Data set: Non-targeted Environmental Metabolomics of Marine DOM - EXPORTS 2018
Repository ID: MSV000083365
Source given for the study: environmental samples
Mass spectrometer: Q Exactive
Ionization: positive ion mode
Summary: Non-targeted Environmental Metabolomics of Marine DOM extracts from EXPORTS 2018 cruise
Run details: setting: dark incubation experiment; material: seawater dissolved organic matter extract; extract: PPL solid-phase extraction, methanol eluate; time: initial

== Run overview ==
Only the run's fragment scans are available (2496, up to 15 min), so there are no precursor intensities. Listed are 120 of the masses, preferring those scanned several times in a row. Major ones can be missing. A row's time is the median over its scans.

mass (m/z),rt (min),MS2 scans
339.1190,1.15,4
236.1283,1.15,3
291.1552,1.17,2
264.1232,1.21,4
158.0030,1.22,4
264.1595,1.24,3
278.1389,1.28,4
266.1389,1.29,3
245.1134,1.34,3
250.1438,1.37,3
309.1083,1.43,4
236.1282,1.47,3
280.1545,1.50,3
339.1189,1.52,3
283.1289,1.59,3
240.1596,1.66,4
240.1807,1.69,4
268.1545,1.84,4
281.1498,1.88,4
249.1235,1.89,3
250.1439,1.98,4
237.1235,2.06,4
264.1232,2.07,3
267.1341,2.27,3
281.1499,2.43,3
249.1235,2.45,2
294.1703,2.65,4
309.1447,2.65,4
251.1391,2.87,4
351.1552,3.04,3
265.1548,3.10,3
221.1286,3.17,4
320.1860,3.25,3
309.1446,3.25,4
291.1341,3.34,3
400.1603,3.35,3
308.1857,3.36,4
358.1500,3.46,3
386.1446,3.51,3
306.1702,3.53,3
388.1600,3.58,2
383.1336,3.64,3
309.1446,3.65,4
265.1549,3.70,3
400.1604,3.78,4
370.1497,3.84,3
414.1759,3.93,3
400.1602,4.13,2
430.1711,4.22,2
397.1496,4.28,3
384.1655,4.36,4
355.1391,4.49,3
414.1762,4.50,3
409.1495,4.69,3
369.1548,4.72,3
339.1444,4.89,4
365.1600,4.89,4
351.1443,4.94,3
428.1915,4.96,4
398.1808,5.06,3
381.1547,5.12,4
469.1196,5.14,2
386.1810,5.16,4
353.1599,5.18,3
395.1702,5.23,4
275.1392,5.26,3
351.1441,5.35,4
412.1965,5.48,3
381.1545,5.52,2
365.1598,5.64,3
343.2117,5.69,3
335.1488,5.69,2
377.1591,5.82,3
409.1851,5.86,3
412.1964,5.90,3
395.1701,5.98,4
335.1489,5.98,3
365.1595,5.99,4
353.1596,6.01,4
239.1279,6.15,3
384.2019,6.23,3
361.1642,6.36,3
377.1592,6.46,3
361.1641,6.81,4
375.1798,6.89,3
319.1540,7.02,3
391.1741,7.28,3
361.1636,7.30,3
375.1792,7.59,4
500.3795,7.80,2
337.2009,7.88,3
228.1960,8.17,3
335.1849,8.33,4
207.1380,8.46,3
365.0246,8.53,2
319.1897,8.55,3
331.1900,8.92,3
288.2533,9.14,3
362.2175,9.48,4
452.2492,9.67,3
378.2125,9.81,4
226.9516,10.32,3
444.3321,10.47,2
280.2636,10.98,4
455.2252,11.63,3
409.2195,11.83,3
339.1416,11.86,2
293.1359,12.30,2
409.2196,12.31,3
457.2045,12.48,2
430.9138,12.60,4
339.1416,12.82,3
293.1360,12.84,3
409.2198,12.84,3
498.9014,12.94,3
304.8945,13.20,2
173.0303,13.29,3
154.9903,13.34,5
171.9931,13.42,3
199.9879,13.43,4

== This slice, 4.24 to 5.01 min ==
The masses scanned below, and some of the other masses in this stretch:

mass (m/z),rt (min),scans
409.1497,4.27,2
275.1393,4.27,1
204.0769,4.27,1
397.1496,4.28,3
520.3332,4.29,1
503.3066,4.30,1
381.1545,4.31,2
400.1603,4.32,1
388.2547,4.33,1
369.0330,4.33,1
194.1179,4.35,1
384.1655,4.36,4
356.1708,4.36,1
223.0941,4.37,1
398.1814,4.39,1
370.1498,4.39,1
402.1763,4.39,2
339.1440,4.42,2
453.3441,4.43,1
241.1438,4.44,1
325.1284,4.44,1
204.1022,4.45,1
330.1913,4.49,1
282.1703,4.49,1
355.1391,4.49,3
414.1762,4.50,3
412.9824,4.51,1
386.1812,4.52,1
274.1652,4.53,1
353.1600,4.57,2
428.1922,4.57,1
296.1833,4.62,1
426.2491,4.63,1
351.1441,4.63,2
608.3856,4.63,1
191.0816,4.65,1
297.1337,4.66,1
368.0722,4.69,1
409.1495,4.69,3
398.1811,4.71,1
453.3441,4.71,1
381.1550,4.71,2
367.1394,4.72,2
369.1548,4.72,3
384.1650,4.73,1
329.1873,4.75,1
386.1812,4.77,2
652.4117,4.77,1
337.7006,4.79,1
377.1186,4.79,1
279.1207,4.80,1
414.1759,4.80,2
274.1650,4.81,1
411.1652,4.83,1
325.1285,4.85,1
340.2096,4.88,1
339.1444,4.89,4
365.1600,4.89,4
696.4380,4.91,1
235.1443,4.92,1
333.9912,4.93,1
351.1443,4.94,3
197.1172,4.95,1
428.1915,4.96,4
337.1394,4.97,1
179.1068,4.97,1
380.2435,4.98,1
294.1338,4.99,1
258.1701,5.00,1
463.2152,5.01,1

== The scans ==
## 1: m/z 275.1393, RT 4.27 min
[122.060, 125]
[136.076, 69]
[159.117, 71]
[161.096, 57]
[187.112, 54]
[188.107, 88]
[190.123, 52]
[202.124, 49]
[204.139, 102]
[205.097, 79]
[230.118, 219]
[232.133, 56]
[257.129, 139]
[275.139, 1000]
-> Composition C15H19N2O3+; not identified further.
Peak assignments:
- 275.139 precursor
- 257.129 C15H17N2O2+ loss of H2O
- 232.133 C14H18NO2+ loss of HNCO
- 230.118 C14H16NO2+ loss of CH3NO
- 205.097 C11H13N2O2+ loss of C4H6O
- 204.139 C13H18NO+ loss of C2HNO2
- 202.124 C13H16NO+ loss of C2H3NO2
- 190.123 C12H16NO+ loss of C3H3NO2
- 188.107 C12H14NO+ loss of C3H5NO2
- 187.112 C13H15O+ loss of C2H4N2O2
- 161.096 C11H13O+
- 159.117 C12H15+
- 136.076 C8H10NO+
- 122.060 C7H8NO+

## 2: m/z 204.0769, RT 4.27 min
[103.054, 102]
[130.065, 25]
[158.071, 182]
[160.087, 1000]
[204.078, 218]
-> C10H10N3O2+; most likely C10H9N3O2 as [M+H]+. No structure assigned.
Peak assignments:
- 204.078 precursor
- 160.087 C9H10N3+ loss of CO2
- 158.071 C9H8N3+ loss of CH2O2
- 103.054 C8H7+

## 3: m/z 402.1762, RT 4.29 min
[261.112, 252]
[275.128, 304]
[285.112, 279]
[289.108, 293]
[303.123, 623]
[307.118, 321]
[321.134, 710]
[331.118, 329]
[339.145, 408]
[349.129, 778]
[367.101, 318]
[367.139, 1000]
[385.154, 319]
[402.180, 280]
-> C18H28NO9+; most likely C18H24O9 as [M+NH4]+. No structure assigned.
Peak assignments:
- 402.180 precursor
- 367.139 C18H23O8+ loss of H2O + NH3
- 349.129 C18H21O7+ loss of 2 H2O + NH3
- 339.145 C17H23O7+ loss of CH5NO2
- 331.118 C18H19O6+
- 321.134 C17H21O6+
- 307.118 C16H19O6+
- 303.123 C17H19O5+
- 289.108 C16H17O5+
- 285.112 C17H17O4+
- 275.128 C16H19O4+
- 261.112 C15H17O4+

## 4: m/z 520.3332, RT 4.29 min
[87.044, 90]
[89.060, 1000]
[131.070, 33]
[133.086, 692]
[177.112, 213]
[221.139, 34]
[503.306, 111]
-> [M+NH4]+, C22H46O12, OCCOCCOCCOCCOCCOCCOCCOCCOCCOCCOCCO, undecaethylene glycol [level 2]. Class: Organic oxygen compounds / Organooxygen compounds.
Peak assignments:
- 503.306 C22H47O12+ loss of NH3
- 221.139 C10H21O5+ (piece *CCOCCOCCOCCOCCO)
- 177.112 C8H17O4+ (piece *CCOCCOCCOCCO)
- 133.086 C6H13O3+ (piece *CCOCCOCCO)
- 131.070 C6H11O3+
- 89.060 C4H9O2+ (piece *CCOCCO)
- 87.044 C4H7O2+

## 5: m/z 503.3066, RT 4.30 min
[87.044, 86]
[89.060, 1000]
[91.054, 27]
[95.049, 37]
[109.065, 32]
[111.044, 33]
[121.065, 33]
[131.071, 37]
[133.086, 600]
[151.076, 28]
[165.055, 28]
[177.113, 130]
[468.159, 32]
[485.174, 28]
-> Comes out with scan 4, and the two masses fit one molecule, C22H46O12, as [M+NH4]+ there and [M+H]+ here. [M+H]+ of C22H46O12, probably undecaethylene glycol, OCCOCCOCCOCCOCCOCCOCCOCCOCCOCCOCCO. Class: Organooxygen compounds.
Peak assignments:
- 177.113 C8H17O4+ (piece *CCOCCOCCOCCO)
- 133.086 C6H13O3+ (piece *CCOCCOCCO)
- 89.060 C4H9O2+ (piece *CCOCCO)
- 87.044 C4H7O2+
Ranked candidates for C22H46O12 [M+H]+:
- undecaethylene glycol, OCCOCCOCCOCCOCCOCCOCCOCCOCCOCCOCCO, p=0.83
- other, p=0.17

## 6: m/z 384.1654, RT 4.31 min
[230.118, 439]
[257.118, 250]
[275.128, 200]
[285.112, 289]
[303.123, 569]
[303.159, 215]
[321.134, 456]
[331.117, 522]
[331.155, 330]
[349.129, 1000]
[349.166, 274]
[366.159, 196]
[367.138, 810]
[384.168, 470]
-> Composition C18H26NO8+; not identified further.
Peak assignments:
- 384.168 precursor
- 367.138 C18H23O8+ loss of NH3
- 349.129 C18H21O7+ loss of H2O + NH3
- 331.117 C18H19O6+ loss of 2 H2O + NH3
- 321.134 C17H21O6+ loss of CH5NO2
- 303.123 C17H19O5+
- 285.112 C17H17O4+
- 275.128 C16H19O4+
- 257.118 C16H17O3+
- 230.118 C14H16NO2+

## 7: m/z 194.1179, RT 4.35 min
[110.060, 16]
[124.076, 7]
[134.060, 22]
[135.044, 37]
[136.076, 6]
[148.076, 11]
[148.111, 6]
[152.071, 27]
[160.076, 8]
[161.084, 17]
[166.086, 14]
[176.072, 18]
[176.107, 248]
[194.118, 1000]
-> C11H16NO2+; most likely C11H15NO2 as [M+H]+. No structure assigned.
Peak assignments:
- 194.118 precursor
- 176.107 C11H14NO+ loss of H2O
- 166.086 C9H12NO2+ loss of C2H4
- 152.071 C8H10NO2+ loss of C3H6
- 148.076 C9H10NO+ loss of C2H6O
- 135.044 C8H7O2+ loss of C3H9N
- 134.060 C8H8NO+ loss of C3H8O
- 110.060 C6H8NO+ loss of C5H8O

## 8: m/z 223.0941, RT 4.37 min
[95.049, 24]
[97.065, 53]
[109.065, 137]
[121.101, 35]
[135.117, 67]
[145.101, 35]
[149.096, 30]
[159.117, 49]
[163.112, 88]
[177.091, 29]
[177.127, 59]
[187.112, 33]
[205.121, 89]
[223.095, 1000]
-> C10H16NaO4+; most likely C10H16O4 as [M+Na]+. No structure assigned.
Peak assignments:
- 223.095 precursor
- 149.096 C10H13O+
- 121.101 C9H13+
- 109.065 C7H9O+
- 97.065 C6H9O+
- 95.049 C6H7O+

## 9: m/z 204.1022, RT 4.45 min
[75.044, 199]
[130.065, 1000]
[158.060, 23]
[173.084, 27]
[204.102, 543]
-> Composition C12H14NO2+; not identified further.
Peak assignments:
- 204.102 precursor
- 130.065 C9H8N+ loss of C3H6O2
- 75.044 C3H7O2+

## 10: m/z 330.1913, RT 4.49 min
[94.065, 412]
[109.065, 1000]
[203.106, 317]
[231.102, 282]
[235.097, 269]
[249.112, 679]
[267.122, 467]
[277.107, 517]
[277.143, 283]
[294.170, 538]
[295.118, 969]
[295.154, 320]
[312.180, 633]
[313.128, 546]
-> Composition C16H28NO6+; not identified further.
Peak assignments:
- 312.180 C16H26NO5+ loss of H2O
- 295.154 C16H23O5+ loss of H2O + NH3
- 294.170 C16H24NO4+ loss of 2 H2O
- 277.143 C16H21O4+ loss of 2 H2O + NH3
- 267.122 C14H19O5+
- 249.112 C14H17O4+
- 235.097 C13H15O4+
- 231.102 C14H15O3+
- 203.106 C13H15O2+
- 109.065 C7H9O+
- 94.065 C6H8N+

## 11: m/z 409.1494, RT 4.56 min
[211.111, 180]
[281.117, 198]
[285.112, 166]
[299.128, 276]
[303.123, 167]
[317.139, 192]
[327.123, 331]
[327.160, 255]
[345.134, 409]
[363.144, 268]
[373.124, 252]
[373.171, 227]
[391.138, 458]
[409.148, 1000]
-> Composition C20H25O9+; not identified further.
Peak assignments:
- 409.148 precursor
- 391.138 C20H23O8+ loss of H2O
- 363.144 C19H23O7+ loss of CH2O2
- 345.134 C19H21O6+ loss of CH2O2 + H2O
- 327.123 C19H19O5+
- 317.139 C18H21O5+ loss of C2H4O4
- 303.123 C17H19O5+
- 299.128 C18H19O4+
- 285.112 C17H17O4+
- 281.117 C18H17O3+
- 211.111 C15H15O+

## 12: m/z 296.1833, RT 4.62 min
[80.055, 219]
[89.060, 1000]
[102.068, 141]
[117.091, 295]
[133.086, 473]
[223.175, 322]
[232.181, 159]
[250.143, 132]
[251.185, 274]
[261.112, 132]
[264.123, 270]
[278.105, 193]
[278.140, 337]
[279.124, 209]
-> Low-mass fragments fit 133.086 C6H13O3+, 117.091 C6H13O2+, 89.060 C4H9O2+. Often a marker: 133.086 (polyethylene glycol unit), 89.060 (polyethylene glycol unit); isomers are possible.

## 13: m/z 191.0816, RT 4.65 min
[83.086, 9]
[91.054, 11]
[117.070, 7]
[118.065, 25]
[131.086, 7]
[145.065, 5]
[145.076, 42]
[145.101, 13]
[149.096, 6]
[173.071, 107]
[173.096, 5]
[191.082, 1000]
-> C10H11N2O2+; most likely C10H10N2O2 as [M+H]+. No structure assigned.
Peak assignments:
- 191.082 precursor
- 173.071 C10H9N2O+ loss of H2O
- 145.076 C9H9N2+ loss of CH2O2
- 118.065 C8H8N+ loss of C2H3NO2
- 117.070 C9H9+ loss of CH2N2O2
- 91.054 C7H7+

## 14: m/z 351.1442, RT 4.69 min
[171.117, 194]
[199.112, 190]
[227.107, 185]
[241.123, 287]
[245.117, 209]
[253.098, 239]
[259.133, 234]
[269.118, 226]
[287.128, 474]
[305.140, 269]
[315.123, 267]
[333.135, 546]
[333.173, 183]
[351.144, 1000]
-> C18H23O7+; most likely C18H22O7 as [M+H]+. No structure assigned.
Peak assignments:
- 351.144 precursor
- 315.123 C18H19O5+ loss of 2 H2O
- 287.128 C17H19O4+ loss of CH2O2 + H2O
- 269.118 C17H17O3+
- 259.133 C16H19O3+ loss of C2H4O4
- 245.117 C15H17O3+
- 241.123 C16H17O2+
- 227.107 C15H15O2+
- 199.112 C14H15O+
- 171.117 C13H15+

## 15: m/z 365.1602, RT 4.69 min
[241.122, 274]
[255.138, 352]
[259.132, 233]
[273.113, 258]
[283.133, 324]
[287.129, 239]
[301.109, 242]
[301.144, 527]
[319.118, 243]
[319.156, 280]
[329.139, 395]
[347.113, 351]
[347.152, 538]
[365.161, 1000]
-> C19H25O7+; most likely C19H24O7 as [M+H]+. No structure assigned.
Peak assignments:
- 365.161 precursor
- 329.139 C19H21O5+ loss of 2 H2O
- 319.118 C17H19O6+ loss of C2H6O
- 301.144 C18H21O4+ loss of CH2O2 + H2O
- 283.133 C18H19O3+
- 273.113 C16H17O4+ loss of C3H8O3
- 259.132 C16H19O3+
- 255.138 C17H19O2+
- 241.122 C16H17O2+

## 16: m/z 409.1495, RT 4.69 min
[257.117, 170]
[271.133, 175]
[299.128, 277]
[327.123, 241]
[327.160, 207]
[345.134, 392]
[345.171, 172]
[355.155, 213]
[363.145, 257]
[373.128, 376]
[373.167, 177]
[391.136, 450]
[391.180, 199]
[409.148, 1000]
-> Composition C20H25O9+; not identified further.
Peak assignments:
- 409.148 precursor
- 373.128 C20H21O7+ loss of 2 H2O
- 345.134 C19H21O6+ loss of CH2O2 + H2O
- 327.123 C19H19O5+
- 299.128 C18H19O4+
- 271.133 C17H19O3+
- 257.117 C16H17O3+

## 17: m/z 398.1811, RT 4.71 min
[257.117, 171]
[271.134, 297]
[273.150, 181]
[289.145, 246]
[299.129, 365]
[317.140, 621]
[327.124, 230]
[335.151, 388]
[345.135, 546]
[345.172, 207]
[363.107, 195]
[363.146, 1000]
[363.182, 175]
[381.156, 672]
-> C19H28NO8+; most likely C19H24O8 as [M+NH4]+. No structure assigned.

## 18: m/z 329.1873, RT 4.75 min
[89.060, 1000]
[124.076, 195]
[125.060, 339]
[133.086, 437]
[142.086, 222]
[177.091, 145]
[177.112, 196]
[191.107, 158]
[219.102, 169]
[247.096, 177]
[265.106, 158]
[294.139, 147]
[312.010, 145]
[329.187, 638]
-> Low-mass fragments fit 142.086 C7H12NO2+, 133.086 C6H13O3+, 125.060 C7H9O2+, 124.076 C7H10NO+, 89.060 C4H9O2+. Often a marker: 133.086 (polyethylene glycol unit), 89.060 (polyethylene glycol unit); isomers are possible.

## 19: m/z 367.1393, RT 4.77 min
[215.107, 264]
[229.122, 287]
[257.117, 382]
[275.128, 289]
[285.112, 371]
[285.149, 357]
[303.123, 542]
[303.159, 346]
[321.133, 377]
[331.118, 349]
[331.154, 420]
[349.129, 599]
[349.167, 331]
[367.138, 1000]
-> C18H23O8+; most likely C18H22O8 as [M+H]+. No structure assigned.
Peak assignments:
- 367.138 precursor
- 349.129 C18H21O7+ loss of H2O
- 331.118 C18H19O6+ loss of 2 H2O
- 321.133 C17H21O6+ loss of CH2O2
- 303.123 C17H19O5+ loss of CH2O2 + H2O
- 285.112 C17H17O4+
- 275.128 C16H19O4+ loss of C2H4O4
- 257.117 C16H17O3+
- 229.122 C15H17O2+
- 215.107 C14H15O2+

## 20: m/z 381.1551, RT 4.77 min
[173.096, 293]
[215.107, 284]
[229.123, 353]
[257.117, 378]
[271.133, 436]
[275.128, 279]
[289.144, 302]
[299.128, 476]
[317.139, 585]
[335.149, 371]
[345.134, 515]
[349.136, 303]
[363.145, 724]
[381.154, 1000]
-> Appears at about the same time as scan 17, and together they fit one molecule, C19H24O8, as [M+NH4]+ there and [M+H]+ here. The ion is then C19H25O8+.
Peak assignments:
- 381.154 precursor
- 345.134 C19H21O6+ loss of 2 H2O
- 335.149 C18H23O6+ loss of CH2O2
- 317.139 C18H21O5+ loss of CH2O2 + H2O
- 299.128 C18H19O4+
- 289.144 C17H21O4+ loss of C2H4O4
- 275.128 C16H19O4+
- 271.133 C17H19O3+
- 257.117 C16H17O3+
- 229.123 C15H17O2+
- 215.107 C14H15O2+
- 173.096 C12H13O+

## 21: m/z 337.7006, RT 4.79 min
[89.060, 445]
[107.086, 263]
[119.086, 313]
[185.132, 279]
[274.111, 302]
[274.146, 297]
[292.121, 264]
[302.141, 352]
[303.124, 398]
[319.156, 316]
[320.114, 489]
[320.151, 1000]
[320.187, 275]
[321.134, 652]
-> Low-mass fragments fit 119.086 C9H11+, 107.086 C8H11+, 89.060 C4H9O2+. Often a marker: 89.060 (polyethylene glycol unit); isomers are possible.

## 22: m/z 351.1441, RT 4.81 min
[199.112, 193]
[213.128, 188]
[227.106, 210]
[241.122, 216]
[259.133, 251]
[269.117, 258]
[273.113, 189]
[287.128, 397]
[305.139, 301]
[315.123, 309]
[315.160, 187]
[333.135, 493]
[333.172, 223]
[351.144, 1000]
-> C18H23O7+; most likely C18H22O7 as [M+H]+. No structure assigned.
Peak assignments:
- 351.144 precursor
- 315.123 C18H19O5+ loss of 2 H2O
- 305.139 C17H21O5+ loss of CH2O2
- 287.128 C17H19O4+ loss of CH2O2 + H2O
- 273.113 C16H17O4+ loss of C2H6O3
- 269.117 C17H17O3+
- 259.133 C16H19O3+ loss of C2H4O4
- 241.122 C16H17O2+
- 227.106 C15H15O2+
- 213.128 C15H17O+
- 199.112 C14H15O+

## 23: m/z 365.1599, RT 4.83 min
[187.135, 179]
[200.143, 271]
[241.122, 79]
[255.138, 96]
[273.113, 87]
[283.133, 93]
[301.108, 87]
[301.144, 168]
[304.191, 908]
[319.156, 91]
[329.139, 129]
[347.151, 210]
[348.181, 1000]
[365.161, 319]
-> C19H25O7+; most likely C19H24O7 as [M+H]+. No structure assigned. Some main peaks are unassigned, so the spectrum may be mixed.

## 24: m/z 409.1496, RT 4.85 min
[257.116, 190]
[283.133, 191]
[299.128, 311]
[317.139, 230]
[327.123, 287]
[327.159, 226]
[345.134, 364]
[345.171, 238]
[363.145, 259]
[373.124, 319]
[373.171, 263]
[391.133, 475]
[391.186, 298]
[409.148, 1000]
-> C20H25O9+; most likely C20H24O9 as [M+H]+. No structure assigned.
Peak assignments:
- 409.148 precursor
- 363.145 C19H23O7+ loss of CH2O2
- 345.134 C19H21O6+ loss of CH2O2 + H2O
- 327.123 C19H19O5+
- 317.139 C18H21O5+ loss of C2H4O4
- 299.128 C18H19O4+
- 283.133 C18H19O3+

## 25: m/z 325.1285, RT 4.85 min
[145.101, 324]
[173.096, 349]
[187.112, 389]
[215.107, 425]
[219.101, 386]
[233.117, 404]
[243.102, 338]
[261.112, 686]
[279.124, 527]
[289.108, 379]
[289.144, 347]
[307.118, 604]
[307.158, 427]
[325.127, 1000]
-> C16H21O7+; most likely C16H20O7 as [M+H]+. No structure assigned.
Peak assignments:
- 325.127 precursor
- 307.118 C16H19O6+ loss of H2O
- 289.108 C16H17O5+ loss of 2 H2O
- 279.124 C15H19O5+ loss of CH2O2
- 261.112 C15H17O4+ loss of CH2O2 + H2O
- 243.102 C15H15O3+
- 233.117 C14H17O3+ loss of C2H4O4
- 219.101 C13H15O3+
- 215.107 C14H15O2+
- 187.112 C13H15O+
- 173.096 C12H13O+
- 145.101 C11H13+

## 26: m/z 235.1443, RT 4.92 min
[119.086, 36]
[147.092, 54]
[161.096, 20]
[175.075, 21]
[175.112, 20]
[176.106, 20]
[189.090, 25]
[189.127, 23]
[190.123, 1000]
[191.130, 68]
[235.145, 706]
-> C13H19N2O2+; most likely C13H18N2O2 as [M+H]+. No structure assigned.
Peak assignments:
- 235.145 precursor
- 190.123 C12H16NO+ loss of CH3NO
- 147.092 C9H11N2+ loss of C4H8O2

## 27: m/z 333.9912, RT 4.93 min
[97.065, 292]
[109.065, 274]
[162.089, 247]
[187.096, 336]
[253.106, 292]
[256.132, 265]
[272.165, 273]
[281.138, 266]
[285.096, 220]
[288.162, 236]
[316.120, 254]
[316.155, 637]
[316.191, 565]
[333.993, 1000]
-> Low-mass fragments fit 109.065 C7H9O+, 97.065 C6H9O+.

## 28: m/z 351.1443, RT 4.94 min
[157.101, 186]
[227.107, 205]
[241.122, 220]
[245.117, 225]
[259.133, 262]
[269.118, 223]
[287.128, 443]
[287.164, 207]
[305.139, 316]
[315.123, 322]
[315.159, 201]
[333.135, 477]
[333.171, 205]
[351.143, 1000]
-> C18H23O7+; most likely C18H22O7 as [M+H]+. No structure assigned.
Peak assignments:
- 351.143 precursor
- 315.123 C18H19O5+ loss of 2 H2O
- 305.139 C17H21O5+ loss of CH2O2
- 287.128 C17H19O4+ loss of CH2O2 + H2O
- 269.118 C17H17O3+
- 259.133 C16H19O3+ loss of C2H4O4
- 245.117 C15H17O3+
- 241.122 C16H17O2+
- 227.107 C15H15O2+
- 157.101 C12H13+

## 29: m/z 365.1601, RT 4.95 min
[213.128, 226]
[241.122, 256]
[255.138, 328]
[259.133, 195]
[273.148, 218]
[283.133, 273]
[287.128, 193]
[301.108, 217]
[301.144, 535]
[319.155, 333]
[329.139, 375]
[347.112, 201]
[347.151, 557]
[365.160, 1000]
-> C19H25O7+; most likely C19H24O7 as [M+H]+. No structure assigned.
Peak assignments:
- 365.160 precursor
- 329.139 C19H21O5+ loss of 2 H2O
- 319.155 C18H23O5+ loss of CH2O2
- 301.144 C18H21O4+ loss of CH2O2 + H2O
- 301.108 C17H17O5+
- 287.128 C17H19O4+ loss of C2H6O3
- 283.133 C18H19O3+
- 273.148 C17H21O3+ loss of C2H4O4
- 259.133 C16H19O3+
- 255.138 C17H19O2+
- 241.122 C16H17O2+
- 213.128 C15H17O+

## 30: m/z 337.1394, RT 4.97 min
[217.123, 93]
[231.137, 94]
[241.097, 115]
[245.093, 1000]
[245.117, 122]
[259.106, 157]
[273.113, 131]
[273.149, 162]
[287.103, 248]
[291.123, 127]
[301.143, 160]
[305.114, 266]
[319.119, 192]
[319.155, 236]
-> Losses from the precursor: CH4O to 305.114. Ranked ion formulas (unconfirmed): C16H21N2O6+, score 0.37.

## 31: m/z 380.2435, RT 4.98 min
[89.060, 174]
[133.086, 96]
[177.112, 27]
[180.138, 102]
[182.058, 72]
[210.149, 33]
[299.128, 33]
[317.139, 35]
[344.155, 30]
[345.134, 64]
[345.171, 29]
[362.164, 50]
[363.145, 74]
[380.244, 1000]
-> C21H34NO5+; most likely C21H33NO5 as [M+H]+. No structure assigned.
Peak assignments:
- 380.244 precursor
- 210.149 C12H20NO2+
- 182.058 C9H10O4+•
- 180.138 C11H18NO+

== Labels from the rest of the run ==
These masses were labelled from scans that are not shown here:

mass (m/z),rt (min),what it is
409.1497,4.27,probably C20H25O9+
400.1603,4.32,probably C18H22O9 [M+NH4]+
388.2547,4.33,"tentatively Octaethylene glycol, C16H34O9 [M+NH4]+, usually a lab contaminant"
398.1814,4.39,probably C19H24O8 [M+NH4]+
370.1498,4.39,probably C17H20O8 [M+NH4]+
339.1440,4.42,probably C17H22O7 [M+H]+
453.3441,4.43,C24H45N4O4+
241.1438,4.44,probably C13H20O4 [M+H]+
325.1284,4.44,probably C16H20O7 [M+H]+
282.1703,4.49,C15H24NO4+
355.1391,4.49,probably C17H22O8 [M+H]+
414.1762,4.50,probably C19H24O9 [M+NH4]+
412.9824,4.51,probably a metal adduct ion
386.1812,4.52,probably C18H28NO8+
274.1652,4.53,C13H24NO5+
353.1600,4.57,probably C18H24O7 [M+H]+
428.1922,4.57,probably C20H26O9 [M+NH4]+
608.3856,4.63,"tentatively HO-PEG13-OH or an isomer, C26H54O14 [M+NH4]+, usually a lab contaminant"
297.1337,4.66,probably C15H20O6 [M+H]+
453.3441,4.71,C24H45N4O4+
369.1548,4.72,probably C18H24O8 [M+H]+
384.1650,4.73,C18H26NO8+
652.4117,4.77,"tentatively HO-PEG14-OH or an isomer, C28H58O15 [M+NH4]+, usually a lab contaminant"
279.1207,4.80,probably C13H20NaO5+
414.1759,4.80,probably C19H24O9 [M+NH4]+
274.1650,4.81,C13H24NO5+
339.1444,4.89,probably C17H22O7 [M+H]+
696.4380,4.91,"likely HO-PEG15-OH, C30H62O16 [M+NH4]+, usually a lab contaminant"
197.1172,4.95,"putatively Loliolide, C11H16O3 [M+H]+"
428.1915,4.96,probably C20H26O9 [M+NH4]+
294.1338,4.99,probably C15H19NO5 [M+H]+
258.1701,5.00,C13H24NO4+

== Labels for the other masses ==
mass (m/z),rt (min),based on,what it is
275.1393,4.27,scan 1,C15H19N2O3+
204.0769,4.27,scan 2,probably C10H9N3O2 [M+H]+
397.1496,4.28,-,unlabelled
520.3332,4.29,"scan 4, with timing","probably [M+NH4]+ of the molecule that gives 503.3066 (likely undecaethylene glycol), usually a lab contaminant"
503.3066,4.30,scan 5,"likely undecaethylene glycol, C22H46O12 [M+H]+, usually a lab contaminant"
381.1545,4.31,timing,probably [M+H]+ of the molecule that gives 398.1814 (C19H24O8)
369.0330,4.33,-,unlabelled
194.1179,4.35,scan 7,probably C11H15NO2 [M+H]+
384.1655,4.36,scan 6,C18H26NO8+
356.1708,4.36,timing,probably [M+NH4]+ of the molecule that gives 339.1440 (C17H22O7)
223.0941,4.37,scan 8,probably C10H16O4 [M+Na]+
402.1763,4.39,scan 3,probably C18H24O9 [M+NH4]+
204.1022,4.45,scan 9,C12H14NO2+
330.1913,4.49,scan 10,C16H28NO6+
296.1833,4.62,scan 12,unlabelled
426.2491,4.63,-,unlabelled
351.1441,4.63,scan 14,probably C18H22O7 [M+H]+
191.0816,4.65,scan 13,probably C10H10N2O2 [M+H]+
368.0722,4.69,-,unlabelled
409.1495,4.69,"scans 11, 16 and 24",probably C20H24O9 [M+H]+
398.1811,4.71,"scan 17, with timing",probably [M+NH4]+ of the molecule that gives 381.1550 (C19H24O8)
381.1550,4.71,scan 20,probably C19H24O8 [M+H]+
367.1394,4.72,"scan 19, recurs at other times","probably C18H22O8 [M+H]+ (perhaps background, or a peak's tail)"
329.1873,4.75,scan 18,unlabelled
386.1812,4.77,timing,probably [M+NH4]+ of the molecule that gives 369.1548 (C18H24O8)
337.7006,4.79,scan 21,unlabelled
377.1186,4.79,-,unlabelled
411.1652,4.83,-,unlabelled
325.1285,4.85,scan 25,probably C16H20O7 [M+H]+
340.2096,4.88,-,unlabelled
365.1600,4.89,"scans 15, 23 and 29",probably C19H24O7 [M+H]+
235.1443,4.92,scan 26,probably C13H18N2O2 [M+H]+
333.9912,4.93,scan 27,unlabelled
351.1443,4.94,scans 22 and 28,probably C18H22O7 [M+H]+
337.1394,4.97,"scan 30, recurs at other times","unlabelled (perhaps background, or a peak's tail)"
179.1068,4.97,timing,probably [M+H-H2O]+ of the molecule that gives 197.1172 (putatively Loliolide)
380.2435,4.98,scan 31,probably C21H33NO5 [M+H]+
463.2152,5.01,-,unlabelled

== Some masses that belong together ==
- At 4.30 min, 2 masses probably come from one molecule, likely undecaethylene glycol (C22H46O12), usually a lab contaminant: 503.3066 [M+H]+ and 520.3332 [M+NH4]+.
- At 4.39 min, 2 masses probably come from one molecule, C19H24O8: 398.1814 [M+NH4]+ and 381.1545 [M+H]+.
- At 4.42 min, 2 masses probably come from one molecule, C17H22O7: 339.1440 [M+H]+ and 356.1708 [M+NH4]+.
- At 4.71 min, 2 masses probably come from one molecule, C19H24O8: 381.1550 [M+H]+ and 398.1811 [M+NH4]+.
- At 4.72 min, 2 masses probably come from one molecule, C18H24O8: 369.1548 [M+H]+ and 386.1812 [M+NH4]+.
- At 4.95 min, 2 masses probably come from one molecule, putatively Loliolide (C11H16O3): 197.1172 [M+H]+ and 179.1068 [M+H-H2O]+.